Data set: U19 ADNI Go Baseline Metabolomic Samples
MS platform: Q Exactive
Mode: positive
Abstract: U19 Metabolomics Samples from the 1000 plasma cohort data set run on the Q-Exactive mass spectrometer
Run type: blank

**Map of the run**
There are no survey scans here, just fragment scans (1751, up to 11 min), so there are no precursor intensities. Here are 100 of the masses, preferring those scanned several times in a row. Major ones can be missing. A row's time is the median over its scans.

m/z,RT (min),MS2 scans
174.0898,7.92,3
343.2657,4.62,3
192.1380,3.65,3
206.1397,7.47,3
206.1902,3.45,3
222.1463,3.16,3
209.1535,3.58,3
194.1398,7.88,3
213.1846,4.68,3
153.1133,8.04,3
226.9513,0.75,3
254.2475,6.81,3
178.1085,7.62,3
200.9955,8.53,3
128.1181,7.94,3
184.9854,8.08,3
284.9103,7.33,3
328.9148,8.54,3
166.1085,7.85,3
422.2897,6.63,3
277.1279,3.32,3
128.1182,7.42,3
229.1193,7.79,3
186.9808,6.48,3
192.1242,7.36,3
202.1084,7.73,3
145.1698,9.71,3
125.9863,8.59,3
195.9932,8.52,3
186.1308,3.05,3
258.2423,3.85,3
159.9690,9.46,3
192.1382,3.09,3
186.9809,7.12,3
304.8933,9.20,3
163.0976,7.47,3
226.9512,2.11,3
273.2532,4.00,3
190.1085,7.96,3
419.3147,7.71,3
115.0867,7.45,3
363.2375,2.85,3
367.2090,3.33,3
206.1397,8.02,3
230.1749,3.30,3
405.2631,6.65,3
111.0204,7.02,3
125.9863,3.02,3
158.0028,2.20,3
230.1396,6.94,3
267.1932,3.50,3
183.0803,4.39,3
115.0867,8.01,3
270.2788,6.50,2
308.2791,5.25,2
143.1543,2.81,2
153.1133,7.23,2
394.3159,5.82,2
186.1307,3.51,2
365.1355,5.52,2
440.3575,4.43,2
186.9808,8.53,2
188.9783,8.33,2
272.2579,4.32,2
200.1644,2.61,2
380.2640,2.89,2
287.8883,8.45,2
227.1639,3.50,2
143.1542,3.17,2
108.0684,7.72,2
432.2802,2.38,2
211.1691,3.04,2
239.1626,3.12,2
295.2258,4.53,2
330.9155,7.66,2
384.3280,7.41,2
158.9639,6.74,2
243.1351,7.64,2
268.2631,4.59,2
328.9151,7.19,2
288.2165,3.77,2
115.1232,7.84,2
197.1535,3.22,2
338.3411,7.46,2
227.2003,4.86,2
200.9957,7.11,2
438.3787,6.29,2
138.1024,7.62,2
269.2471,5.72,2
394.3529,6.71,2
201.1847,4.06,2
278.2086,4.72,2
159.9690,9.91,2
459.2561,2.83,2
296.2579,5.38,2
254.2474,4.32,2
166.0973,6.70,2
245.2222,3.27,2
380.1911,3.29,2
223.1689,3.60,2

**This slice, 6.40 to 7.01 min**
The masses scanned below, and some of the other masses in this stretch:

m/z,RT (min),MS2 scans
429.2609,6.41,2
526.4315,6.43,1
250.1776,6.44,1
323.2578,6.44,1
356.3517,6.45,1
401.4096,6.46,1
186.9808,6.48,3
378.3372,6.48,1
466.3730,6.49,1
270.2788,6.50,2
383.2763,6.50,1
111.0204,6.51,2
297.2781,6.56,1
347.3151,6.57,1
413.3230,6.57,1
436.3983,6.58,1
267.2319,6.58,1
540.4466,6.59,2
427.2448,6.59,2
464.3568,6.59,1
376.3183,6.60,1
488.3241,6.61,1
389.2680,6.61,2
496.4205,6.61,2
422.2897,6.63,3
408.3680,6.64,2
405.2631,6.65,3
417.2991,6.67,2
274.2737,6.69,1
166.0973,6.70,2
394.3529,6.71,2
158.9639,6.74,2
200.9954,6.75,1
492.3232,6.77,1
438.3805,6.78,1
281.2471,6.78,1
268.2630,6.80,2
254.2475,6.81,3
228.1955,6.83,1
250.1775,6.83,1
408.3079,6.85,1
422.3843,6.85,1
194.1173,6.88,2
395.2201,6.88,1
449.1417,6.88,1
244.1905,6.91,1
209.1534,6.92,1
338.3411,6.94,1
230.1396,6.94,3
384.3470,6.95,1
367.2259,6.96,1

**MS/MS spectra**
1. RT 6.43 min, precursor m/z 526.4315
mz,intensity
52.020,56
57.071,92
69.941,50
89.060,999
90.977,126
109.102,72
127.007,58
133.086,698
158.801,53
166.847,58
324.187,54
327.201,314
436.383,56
Ion C27H60NO8+, likely [M+NH4]+ of C27H56O8; structure open. Class: Organooxygen compounds.
Peaks: m/z 57.071 C4H9+; m/z 109.102 C8H13+
Chance of each structure for C27H56O8 [M+NH4]+: CCCCCCCCCCCCCOCCOCCOCCOCCOCCOCCOCCO 0.19; CCCCCCCCCCCC(C)OCCOCCOCCOCCOCCOCCOCCO (in silico) 0.10; none of these 0.71

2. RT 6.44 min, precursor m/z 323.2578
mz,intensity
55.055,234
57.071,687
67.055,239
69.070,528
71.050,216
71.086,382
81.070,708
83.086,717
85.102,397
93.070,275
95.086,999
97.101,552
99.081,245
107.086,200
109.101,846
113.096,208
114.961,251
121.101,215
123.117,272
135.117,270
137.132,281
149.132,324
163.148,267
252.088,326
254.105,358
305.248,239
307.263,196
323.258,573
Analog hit: FA 18:1 | [M+H-H2O]+ | delta +58.0055 | +C2H2O2. Ion formula C20H35O3+. The formula is firmer than the structure.
Peaks: m/z 55.055 C4H7+; m/z 57.071 C4H9+; m/z 67.055 C5H7+; m/z 69.070 C5H9+; m/z 71.050 C4H7O+; m/z 71.086 C5H11+; m/z 81.070 C6H9+; m/z 83.086 C6H11+; m/z 85.102 C6H13+; m/z 93.070 C7H9+; m/z 95.086 C7H11+; m/z 97.101 C7H13+; m/z 99.081 C6H11O+; m/z 107.086 C8H11+; m/z 109.101 C8H13+; m/z 121.101 C9H13+; m/z 123.117 C9H15+; m/z 135.117 C10H15+; m/z 137.132 C10H17+; m/z 149.132 C11H17+; m/z 163.148 C12H19+; m/z 305.248 C20H33O2+ (H2O lost); m/z 323.258 precursor

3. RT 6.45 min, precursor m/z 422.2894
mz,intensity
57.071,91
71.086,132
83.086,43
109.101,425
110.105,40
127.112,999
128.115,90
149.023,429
Tentative composition C24H40NO5+.
Peaks: m/z 57.071 C4H9+; m/z 71.086 C5H11+; m/z 83.086 C6H11+; m/z 109.101 C8H13+; m/z 127.112 C8H15O+; m/z 149.023 C8H5O3+

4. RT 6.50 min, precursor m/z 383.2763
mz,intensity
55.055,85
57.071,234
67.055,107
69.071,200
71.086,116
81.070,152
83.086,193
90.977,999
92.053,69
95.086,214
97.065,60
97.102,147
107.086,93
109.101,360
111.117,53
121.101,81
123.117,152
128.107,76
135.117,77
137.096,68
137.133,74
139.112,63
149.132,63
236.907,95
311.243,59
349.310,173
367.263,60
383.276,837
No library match. No formula scored well. Low-mass fragments fit 149.132 C11H17+, 137.133 C10H17+, 137.096 C9H13O+, 135.117 C10H15+, 128.107 C7H14NO+, 123.117 C9H15+, 121.101 C9H13+, 111.117 C8H15+, 109.101 C8H13+, 107.086 C8H11+, 97.102 C7H13+, 97.065 C6H9O+, 95.086 C7H11+, 83.086 C6H11+, 81.070 C6H9+, 71.086 C5H11+.

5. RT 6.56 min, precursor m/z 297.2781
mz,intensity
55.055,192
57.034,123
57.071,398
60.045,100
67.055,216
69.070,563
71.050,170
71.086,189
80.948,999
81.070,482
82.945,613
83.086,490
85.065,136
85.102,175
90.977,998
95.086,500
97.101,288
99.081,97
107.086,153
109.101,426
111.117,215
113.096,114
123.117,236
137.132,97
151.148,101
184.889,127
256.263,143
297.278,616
Ion C19H37O2+, likely [M+H]+ of C19H36O2; structure open.
Peaks: m/z 55.055 C4H7+; m/z 57.034 C3H5O+; m/z 57.071 C4H9+; m/z 67.055 C5H7+; m/z 69.070 C5H9+; m/z 71.050 C4H7O+; m/z 71.086 C5H11+; m/z 81.070 C6H9+; m/z 83.086 C6H11+; m/z 85.065 C5H9O+; m/z 85.102 C6H13+; m/z 95.086 C7H11+; m/z 97.101 C7H13+; m/z 99.081 C6H11O+; m/z 107.086 C8H11+; m/z 109.101 C8H13+; m/z 111.117 C8H15+; m/z 113.096 C7H13O+; m/z 123.117 C9H15+; m/z 137.132 C10H17+; m/z 151.148 C11H19+; m/z 297.278 precursor

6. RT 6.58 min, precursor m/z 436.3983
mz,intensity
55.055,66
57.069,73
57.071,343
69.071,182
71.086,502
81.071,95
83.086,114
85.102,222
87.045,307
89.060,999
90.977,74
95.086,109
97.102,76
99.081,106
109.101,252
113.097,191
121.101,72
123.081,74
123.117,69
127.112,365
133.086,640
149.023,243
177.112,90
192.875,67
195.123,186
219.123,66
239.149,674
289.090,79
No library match. No formula scored well. Low-mass fragments fit 149.023 C8H5O3+, 133.086 C6H13O3+, 127.112 C8H15O+, 123.117 C9H15+, 123.081 C8H11O+, 121.101 C9H13+, 113.097 C7H13O+, 109.101 C8H13+, 99.081 C6H11O+, 97.102 C7H13+, 95.086 C7H11+, 89.060 C4H9O2+, 87.045 C4H7O2+, 83.086 C6H11+, 71.086 C5H11+. Possible markers: 149.023 (phthalate), 133.086 (polyethylene glycol unit), 89.060 (polyethylene glycol unit).

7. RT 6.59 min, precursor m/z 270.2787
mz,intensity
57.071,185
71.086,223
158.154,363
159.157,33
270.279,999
Ion C17H36NO+, likely [M+H]+ of C17H35NO; structure open.
Peaks: m/z 57.071 C4H9+; m/z 71.086 C5H11+; m/z 158.154 C9H20NO+; m/z 270.279 precursor
Chance of each structure for C17H35NO [M+H]+: N,N-bis(2-ethylhexyl)formamide, CCCCC(CC)CN(C=O)CC(CC)CCCC 0.28; N,N-dioctylformamide, CCCCCCCCN(C=O)CCCCCCCC 0.06; N-octylnonanamide, CCCCCCCCNC(=O)CCCCCCCC 0.04; none of these 0.62

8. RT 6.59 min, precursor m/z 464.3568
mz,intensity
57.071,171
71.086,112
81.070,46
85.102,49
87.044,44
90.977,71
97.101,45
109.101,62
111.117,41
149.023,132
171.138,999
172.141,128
[M+NH4]+ of C24H46O7, probably Tetraethylene glycol di(2-ethylhexanoate), CCCCC(CC)C(=O)OCCOCCOCCOCCOC(=O)C(CC)CCCC.
Peaks: m/z 57.071 C4H9+; m/z 71.086 C5H11+; m/z 81.070 C6H9+; m/z 85.102 C6H13+; m/z 87.044 C4H7O2+; m/z 97.101 C7H13+; m/z 109.101 C8H13+; m/z 111.117 C8H15+; m/z 149.023 C8H5O3+; m/z 171.138 C10H19O2+
Chance of each structure for C24H46O7 [M+NH4]+: Tetraethylene glycol di(2-ethylhexanoate), CCCCC(CC)C(=O)OCCOCCOCCOCCOC(=O)C(CC)CCCC 0.71; none of these 0.29

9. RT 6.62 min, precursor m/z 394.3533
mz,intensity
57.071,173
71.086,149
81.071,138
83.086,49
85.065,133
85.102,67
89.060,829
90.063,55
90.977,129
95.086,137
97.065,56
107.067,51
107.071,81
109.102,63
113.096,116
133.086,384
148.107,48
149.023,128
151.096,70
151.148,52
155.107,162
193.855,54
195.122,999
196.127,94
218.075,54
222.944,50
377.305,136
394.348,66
Ion C21H48NO5+, likely [M+NH4]+ of C21H44O5; structure open. Class: Organooxygen compounds.
Peaks: m/z 57.071 C4H9+; m/z 71.086 C5H11+; m/z 81.071 C6H9+; m/z 83.086 C6H11+; m/z 85.065 C5H9O+; m/z 85.102 C6H13+; m/z 95.086 C7H11+; m/z 97.065 C6H9O+; m/z 107.071 C4H11O3+; m/z 109.102 C8H13+; m/z 113.096 C7H13O+; m/z 151.096 C6H15O4+; m/z 151.148 C11H19+; m/z 155.107 C9H15O2+; m/z 195.122 C8H19O5+
Chance of each structure for C21H44O5 [M+NH4]+: 2-[2-[2-(2-tridecoxyethoxy)ethoxy]ethoxy]ethanol, CCCCCCCCCCCCCOCCOCCOCCOCCO 0.13; 2-[2-[2-(2-tridecan-7-yloxyethoxy)ethoxy]ethoxy]ethanol, CCCCCCC(CCCCCC)OCCOCCOCCOCCO 0.06; CCCCCCCCCCCC(C)OCCOCCOCCOCCO (in silico) 0.04; none of these 0.77

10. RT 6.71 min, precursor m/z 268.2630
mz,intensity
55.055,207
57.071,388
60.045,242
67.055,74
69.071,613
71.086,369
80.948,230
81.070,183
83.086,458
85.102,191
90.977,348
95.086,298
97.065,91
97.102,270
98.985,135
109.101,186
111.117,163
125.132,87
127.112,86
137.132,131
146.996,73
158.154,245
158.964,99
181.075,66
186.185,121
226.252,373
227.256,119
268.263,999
Ion formula C17H34NO+; adduct and structure open.
Peaks: m/z 55.055 C4H7+; m/z 57.071 C4H9+; m/z 60.045 C2H6NO+; m/z 67.055 C5H7+; m/z 69.071 C5H9+; m/z 71.086 C5H11+; m/z 81.070 C6H9+; m/z 83.086 C6H11+; m/z 85.102 C6H13+; m/z 95.086 C7H11+; m/z 97.065 C6H9O+; m/z 97.102 C7H13+; m/z 109.101 C8H13+; m/z 111.117 C8H15+; m/z 125.132 C9H17+; m/z 127.112 C8H15O+; m/z 137.132 C10H17+; m/z 158.154 C9H20NO+; m/z 186.185 C11H24NO+ (C6H10 lost); m/z 268.263 precursor
Chance of each structure for C17H33NO [M+H]+: N-[(E)-pentadec-2-enyl]acetamide, CCCCCCCCCCCCC=CCNC(C)=O 0.12; none of these 0.88

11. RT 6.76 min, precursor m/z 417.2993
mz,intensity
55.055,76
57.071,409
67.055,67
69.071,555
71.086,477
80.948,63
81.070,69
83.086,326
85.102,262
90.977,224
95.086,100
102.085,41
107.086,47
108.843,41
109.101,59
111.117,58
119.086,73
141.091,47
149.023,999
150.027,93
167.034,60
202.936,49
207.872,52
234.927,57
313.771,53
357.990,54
Tentative composition C26H41O4+.
Peaks: m/z 55.055 C4H7+; m/z 57.071 C4H9+; m/z 67.055 C5H7+; m/z 69.071 C5H9+; m/z 71.086 C5H11+; m/z 81.070 C6H9+; m/z 83.086 C6H11+; m/z 85.102 C6H13+; m/z 95.086 C7H11+; m/z 107.086 C8H11+; m/z 109.101 C8H13+; m/z 111.117 C8H15+; m/z 119.086 C9H11+; m/z 141.091 C8H13O2+; m/z 149.023 C8H5O3+; m/z 167.034 C8H7O4+

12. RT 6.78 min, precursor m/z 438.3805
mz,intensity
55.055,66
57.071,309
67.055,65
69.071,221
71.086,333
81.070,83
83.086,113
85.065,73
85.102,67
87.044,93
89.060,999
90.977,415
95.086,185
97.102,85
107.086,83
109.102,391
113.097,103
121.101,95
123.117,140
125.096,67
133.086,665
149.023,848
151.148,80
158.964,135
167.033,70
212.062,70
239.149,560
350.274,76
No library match. No formula scored well. Low-mass fragments fit 151.148 C11H19+, 149.023 C8H5O3+, 133.086 C6H13O3+, 125.096 C8H13O+, 123.117 C9H15+, 121.101 C9H13+, 113.097 C7H13O+, 109.102 C8H13+, 107.086 C8H11+, 97.102 C7H13+, 95.086 C7H11+, 89.060 C4H9O2+, 87.044 C4H7O2+, 85.065 C5H9O+, 83.086 C6H11+, 81.070 C6H9+, 71.086 C5H11+, 67.055 C5H7+. Possible markers: 149.023 (phthalate), 133.086 (polyethylene glycol unit), 89.060 (polyethylene glycol unit).

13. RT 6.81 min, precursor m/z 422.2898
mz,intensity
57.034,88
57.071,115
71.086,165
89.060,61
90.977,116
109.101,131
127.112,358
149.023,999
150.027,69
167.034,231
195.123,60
Ion C24H40NO5+, likely [M+NH4]+ of C24H36O5; structure open. Class: Benzene and substituted derivatives.
Peaks: m/z 57.034 C3H5O+; m/z 57.071 C4H9+; m/z 71.086 C5H11+; m/z 109.101 C8H13+; m/z 127.112 C8H15O+; m/z 149.023 C8H5O3+; m/z 167.034 C8H7O4+; m/z 195.123 C8H19O5+

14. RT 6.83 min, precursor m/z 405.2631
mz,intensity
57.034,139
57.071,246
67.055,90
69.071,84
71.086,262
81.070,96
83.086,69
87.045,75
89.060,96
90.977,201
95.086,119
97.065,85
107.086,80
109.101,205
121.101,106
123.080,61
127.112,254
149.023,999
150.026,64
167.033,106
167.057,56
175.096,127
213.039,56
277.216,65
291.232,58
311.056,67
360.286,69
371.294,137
Comes out with scan 13, and together they fit one molecule, C24H36O5, as [M+NH4]+ there and [M+H]+ here. That would make the ion C24H37O5+.
Peaks: m/z 57.034 C3H5O+; m/z 57.071 C4H9+; m/z 67.055 C5H7+; m/z 69.071 C5H9+; m/z 71.086 C5H11+; m/z 81.070 C6H9+; m/z 83.086 C6H11+; m/z 87.045 C4H7O2+; m/z 95.086 C7H11+; m/z 97.065 C6H9O+; m/z 107.086 C8H11+; m/z 109.101 C8H13+; m/z 121.101 C9H13+; m/z 123.080 C8H11O+; m/z 127.112 C8H15O+; m/z 149.023 C8H5O3+; m/z 175.096 C8H15O4+; m/z 291.232 C19H31O2+

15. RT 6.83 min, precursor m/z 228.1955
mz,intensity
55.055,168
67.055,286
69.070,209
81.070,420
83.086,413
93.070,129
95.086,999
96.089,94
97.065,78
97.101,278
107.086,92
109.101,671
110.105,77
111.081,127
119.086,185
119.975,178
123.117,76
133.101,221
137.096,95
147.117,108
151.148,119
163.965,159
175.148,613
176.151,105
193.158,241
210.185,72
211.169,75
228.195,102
Ion formula C13H26NO2+; adduct and structure open. Class: Fatty Acyls.
Peaks: m/z 55.055 C4H7+; m/z 67.055 C5H7+; m/z 69.070 C5H9+; m/z 81.070 C6H9+; m/z 83.086 C6H11+; m/z 93.070 C7H9+; m/z 95.086 C7H11+; m/z 97.065 C6H9O+; m/z 97.101 C7H13+; m/z 107.086 C8H11+; m/z 109.101 C8H13+; m/z 111.081 C7H11O+; m/z 119.086 C9H11+; m/z 123.117 C9H15+; m/z 133.101 C10H13+; m/z 147.117 C11H15+; m/z 151.148 C11H19+ (C2H7NO2 lost); m/z 175.148 C13H19+ (2 H2O + NH3 lost); m/z 193.158 C13H21O+ (H2O + NH3 lost); m/z 210.185 C13H24NO+ (H2O lost); m/z 211.169 C13H23O2+ (NH3 lost); m/z 228.195 precursor

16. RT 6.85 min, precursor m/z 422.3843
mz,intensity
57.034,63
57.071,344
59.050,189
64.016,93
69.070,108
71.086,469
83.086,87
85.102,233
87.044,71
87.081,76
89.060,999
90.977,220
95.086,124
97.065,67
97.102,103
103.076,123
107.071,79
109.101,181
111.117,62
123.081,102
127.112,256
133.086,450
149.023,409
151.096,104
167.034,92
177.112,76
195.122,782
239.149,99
Tentative composition C23H52NO5+.
Peaks: m/z 57.034 C3H5O+; m/z 57.071 C4H9+; m/z 59.050 C3H7O+; m/z 69.070 C5H9+; m/z 71.086 C5H11+; m/z 83.086 C6H11+; m/z 85.102 C6H13+; m/z 87.044 C4H7O2+; m/z 87.081 C5H11O+; m/z 95.086 C7H11+; m/z 97.065 C6H9O+; m/z 97.102 C7H13+; m/z 103.076 C5H11O2+; m/z 107.071 C4H11O3+; m/z 109.101 C8H13+; m/z 111.117 C8H15+; m/z 123.081 C8H11O+; m/z 127.112 C8H15O+; m/z 151.096 C6H15O4+; m/z 195.122 C8H19O5+

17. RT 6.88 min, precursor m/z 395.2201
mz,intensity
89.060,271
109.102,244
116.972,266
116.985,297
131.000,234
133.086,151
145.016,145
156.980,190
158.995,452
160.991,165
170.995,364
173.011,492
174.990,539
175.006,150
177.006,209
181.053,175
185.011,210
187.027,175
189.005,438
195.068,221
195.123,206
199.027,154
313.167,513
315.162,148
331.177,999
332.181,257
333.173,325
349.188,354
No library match. No formula scored well. Low-mass fragments fit 133.086 C6H13O3+, 109.102 C8H13+, 89.060 C4H9O2+. Possible markers: 133.086 (polyethylene glycol unit), 89.060 (polyethylene glycol unit).

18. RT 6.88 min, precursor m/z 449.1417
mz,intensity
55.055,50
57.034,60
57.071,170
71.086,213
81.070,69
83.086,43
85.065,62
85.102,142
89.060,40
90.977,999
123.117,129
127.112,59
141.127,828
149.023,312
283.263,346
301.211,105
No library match. No formula scored well. Low-mass fragments fit 149.023 C8H5O3+, 141.127 C9H17O+, 127.112 C8H15O+, 123.117 C9H15+, 85.102 C6H13+, 85.065 C5H9O+, 81.070 C6H9+. Possible markers: 149.023 (phthalate).

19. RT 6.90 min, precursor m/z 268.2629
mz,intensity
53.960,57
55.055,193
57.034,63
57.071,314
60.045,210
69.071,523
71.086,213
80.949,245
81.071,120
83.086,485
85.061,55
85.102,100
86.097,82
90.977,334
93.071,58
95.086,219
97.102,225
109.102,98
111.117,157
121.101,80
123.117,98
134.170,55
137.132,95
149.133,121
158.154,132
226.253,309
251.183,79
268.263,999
Ion formula C17H34NO+; adduct and structure open.
Peaks: m/z 55.055 C4H7+; m/z 57.034 C3H5O+; m/z 57.071 C4H9+; m/z 60.045 C2H6NO+; m/z 69.071 C5H9+; m/z 71.086 C5H11+; m/z 81.071 C6H9+; m/z 83.086 C6H11+; m/z 85.102 C6H13+; m/z 86.097 C5H12N+; m/z 93.071 C7H9+; m/z 95.086 C7H11+; m/z 97.102 C7H13+; m/z 109.102 C8H13+; m/z 111.117 C8H15+; m/z 121.101 C9H13+; m/z 123.117 C9H15+; m/z 137.132 C10H17+; m/z 158.154 C9H20NO+; m/z 226.253 C15H32N+ (C2H2O lost); m/z 268.263 precursor

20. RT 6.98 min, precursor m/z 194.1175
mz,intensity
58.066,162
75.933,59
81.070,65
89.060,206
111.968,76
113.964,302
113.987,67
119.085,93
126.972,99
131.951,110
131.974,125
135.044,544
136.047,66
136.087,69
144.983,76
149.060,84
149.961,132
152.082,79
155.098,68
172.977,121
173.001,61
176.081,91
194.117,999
Ion formula C11H16NO2+; adduct and structure open. This scan alone may not settle the call.

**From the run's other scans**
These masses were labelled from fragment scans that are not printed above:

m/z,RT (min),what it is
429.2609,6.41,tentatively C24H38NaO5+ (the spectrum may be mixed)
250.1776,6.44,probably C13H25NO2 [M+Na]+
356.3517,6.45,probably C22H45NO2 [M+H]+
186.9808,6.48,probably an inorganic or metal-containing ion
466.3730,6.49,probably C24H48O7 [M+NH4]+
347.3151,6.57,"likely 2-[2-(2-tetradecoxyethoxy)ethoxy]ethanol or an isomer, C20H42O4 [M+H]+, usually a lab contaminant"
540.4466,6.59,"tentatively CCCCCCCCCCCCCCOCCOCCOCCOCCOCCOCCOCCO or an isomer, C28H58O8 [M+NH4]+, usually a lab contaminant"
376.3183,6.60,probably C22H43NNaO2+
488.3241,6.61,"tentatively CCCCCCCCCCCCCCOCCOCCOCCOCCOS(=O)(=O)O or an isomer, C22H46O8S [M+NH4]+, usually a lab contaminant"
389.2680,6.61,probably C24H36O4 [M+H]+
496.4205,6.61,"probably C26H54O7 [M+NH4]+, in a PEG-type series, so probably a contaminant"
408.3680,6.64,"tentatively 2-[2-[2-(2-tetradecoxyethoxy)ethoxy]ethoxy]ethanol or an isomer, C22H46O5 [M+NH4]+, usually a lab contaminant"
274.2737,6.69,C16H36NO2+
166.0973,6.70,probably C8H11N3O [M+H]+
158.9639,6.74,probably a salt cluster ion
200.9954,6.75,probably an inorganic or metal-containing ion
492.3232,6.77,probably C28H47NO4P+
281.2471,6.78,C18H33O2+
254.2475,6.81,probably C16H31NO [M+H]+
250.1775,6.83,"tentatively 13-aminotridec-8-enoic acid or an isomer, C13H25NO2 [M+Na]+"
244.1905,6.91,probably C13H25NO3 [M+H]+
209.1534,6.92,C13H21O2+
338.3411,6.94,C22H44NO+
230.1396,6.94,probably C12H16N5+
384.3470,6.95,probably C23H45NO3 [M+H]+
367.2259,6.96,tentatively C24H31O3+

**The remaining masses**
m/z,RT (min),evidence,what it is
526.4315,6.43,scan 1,"probably C27H56O8 [M+NH4]+, in a PEG-type series, so probably a contaminant"
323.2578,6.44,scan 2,C20H35O3+
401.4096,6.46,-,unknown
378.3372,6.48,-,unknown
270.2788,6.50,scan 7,probably C17H35NO [M+H]+
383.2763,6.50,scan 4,unknown
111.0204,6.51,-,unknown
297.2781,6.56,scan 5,probably C19H36O2 [M+H]+
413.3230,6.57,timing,"probably [M+Na]+ of the molecule that gives 408.3680 (C22H46O5), usually a lab contaminant"
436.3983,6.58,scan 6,unknown
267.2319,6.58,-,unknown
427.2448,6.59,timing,probably [M+Na]+ of the molecule that gives 405.2631 (C24H36O5)
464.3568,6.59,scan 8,"likely Tetraethylene glycol di(2-ethylhexanoate), C24H46O7 [M+NH4]+, usually a lab contaminant"
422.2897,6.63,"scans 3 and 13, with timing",probably [M+NH4]+ of the molecule that gives 405.2631 (C24H36O5)
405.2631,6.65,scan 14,probably C24H36O5 [M+H]+
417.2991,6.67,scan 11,tentatively C26H41O4+
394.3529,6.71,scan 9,"probably C21H44O5 [M+NH4]+, in a PEG-type series, so probably a contaminant"
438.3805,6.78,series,"probably a PEG-type polymer or detergent, in a series 44.026 Da apart in neutral mass"
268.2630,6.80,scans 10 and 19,C17H34NO+
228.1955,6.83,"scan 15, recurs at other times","C13H26NO2+ (perhaps background, or a peak's tail)"
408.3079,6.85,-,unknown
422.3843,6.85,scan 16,tentatively C23H52NO5+
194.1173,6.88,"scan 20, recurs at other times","probably C11H16NO2+ (perhaps background, or a peak's tail)"
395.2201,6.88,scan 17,unknown
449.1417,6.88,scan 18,unknown

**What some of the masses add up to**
- At 6.64 min, 2 masses probably come from one molecule, tentatively 2-[2-[2-(2-tetradecoxyethoxy)ethoxy]ethoxy]ethanol or an isomer (C22H46O5), usually a lab contaminant: 408.3680 [M+NH4]+ and 413.3230 [M+Na]+.
- At 6.65 min, 3 masses probably come from one molecule, C24H36O5: 405.2631 [M+H]+, 427.2448 [M+Na]+ and 422.2897 [M+NH4]+.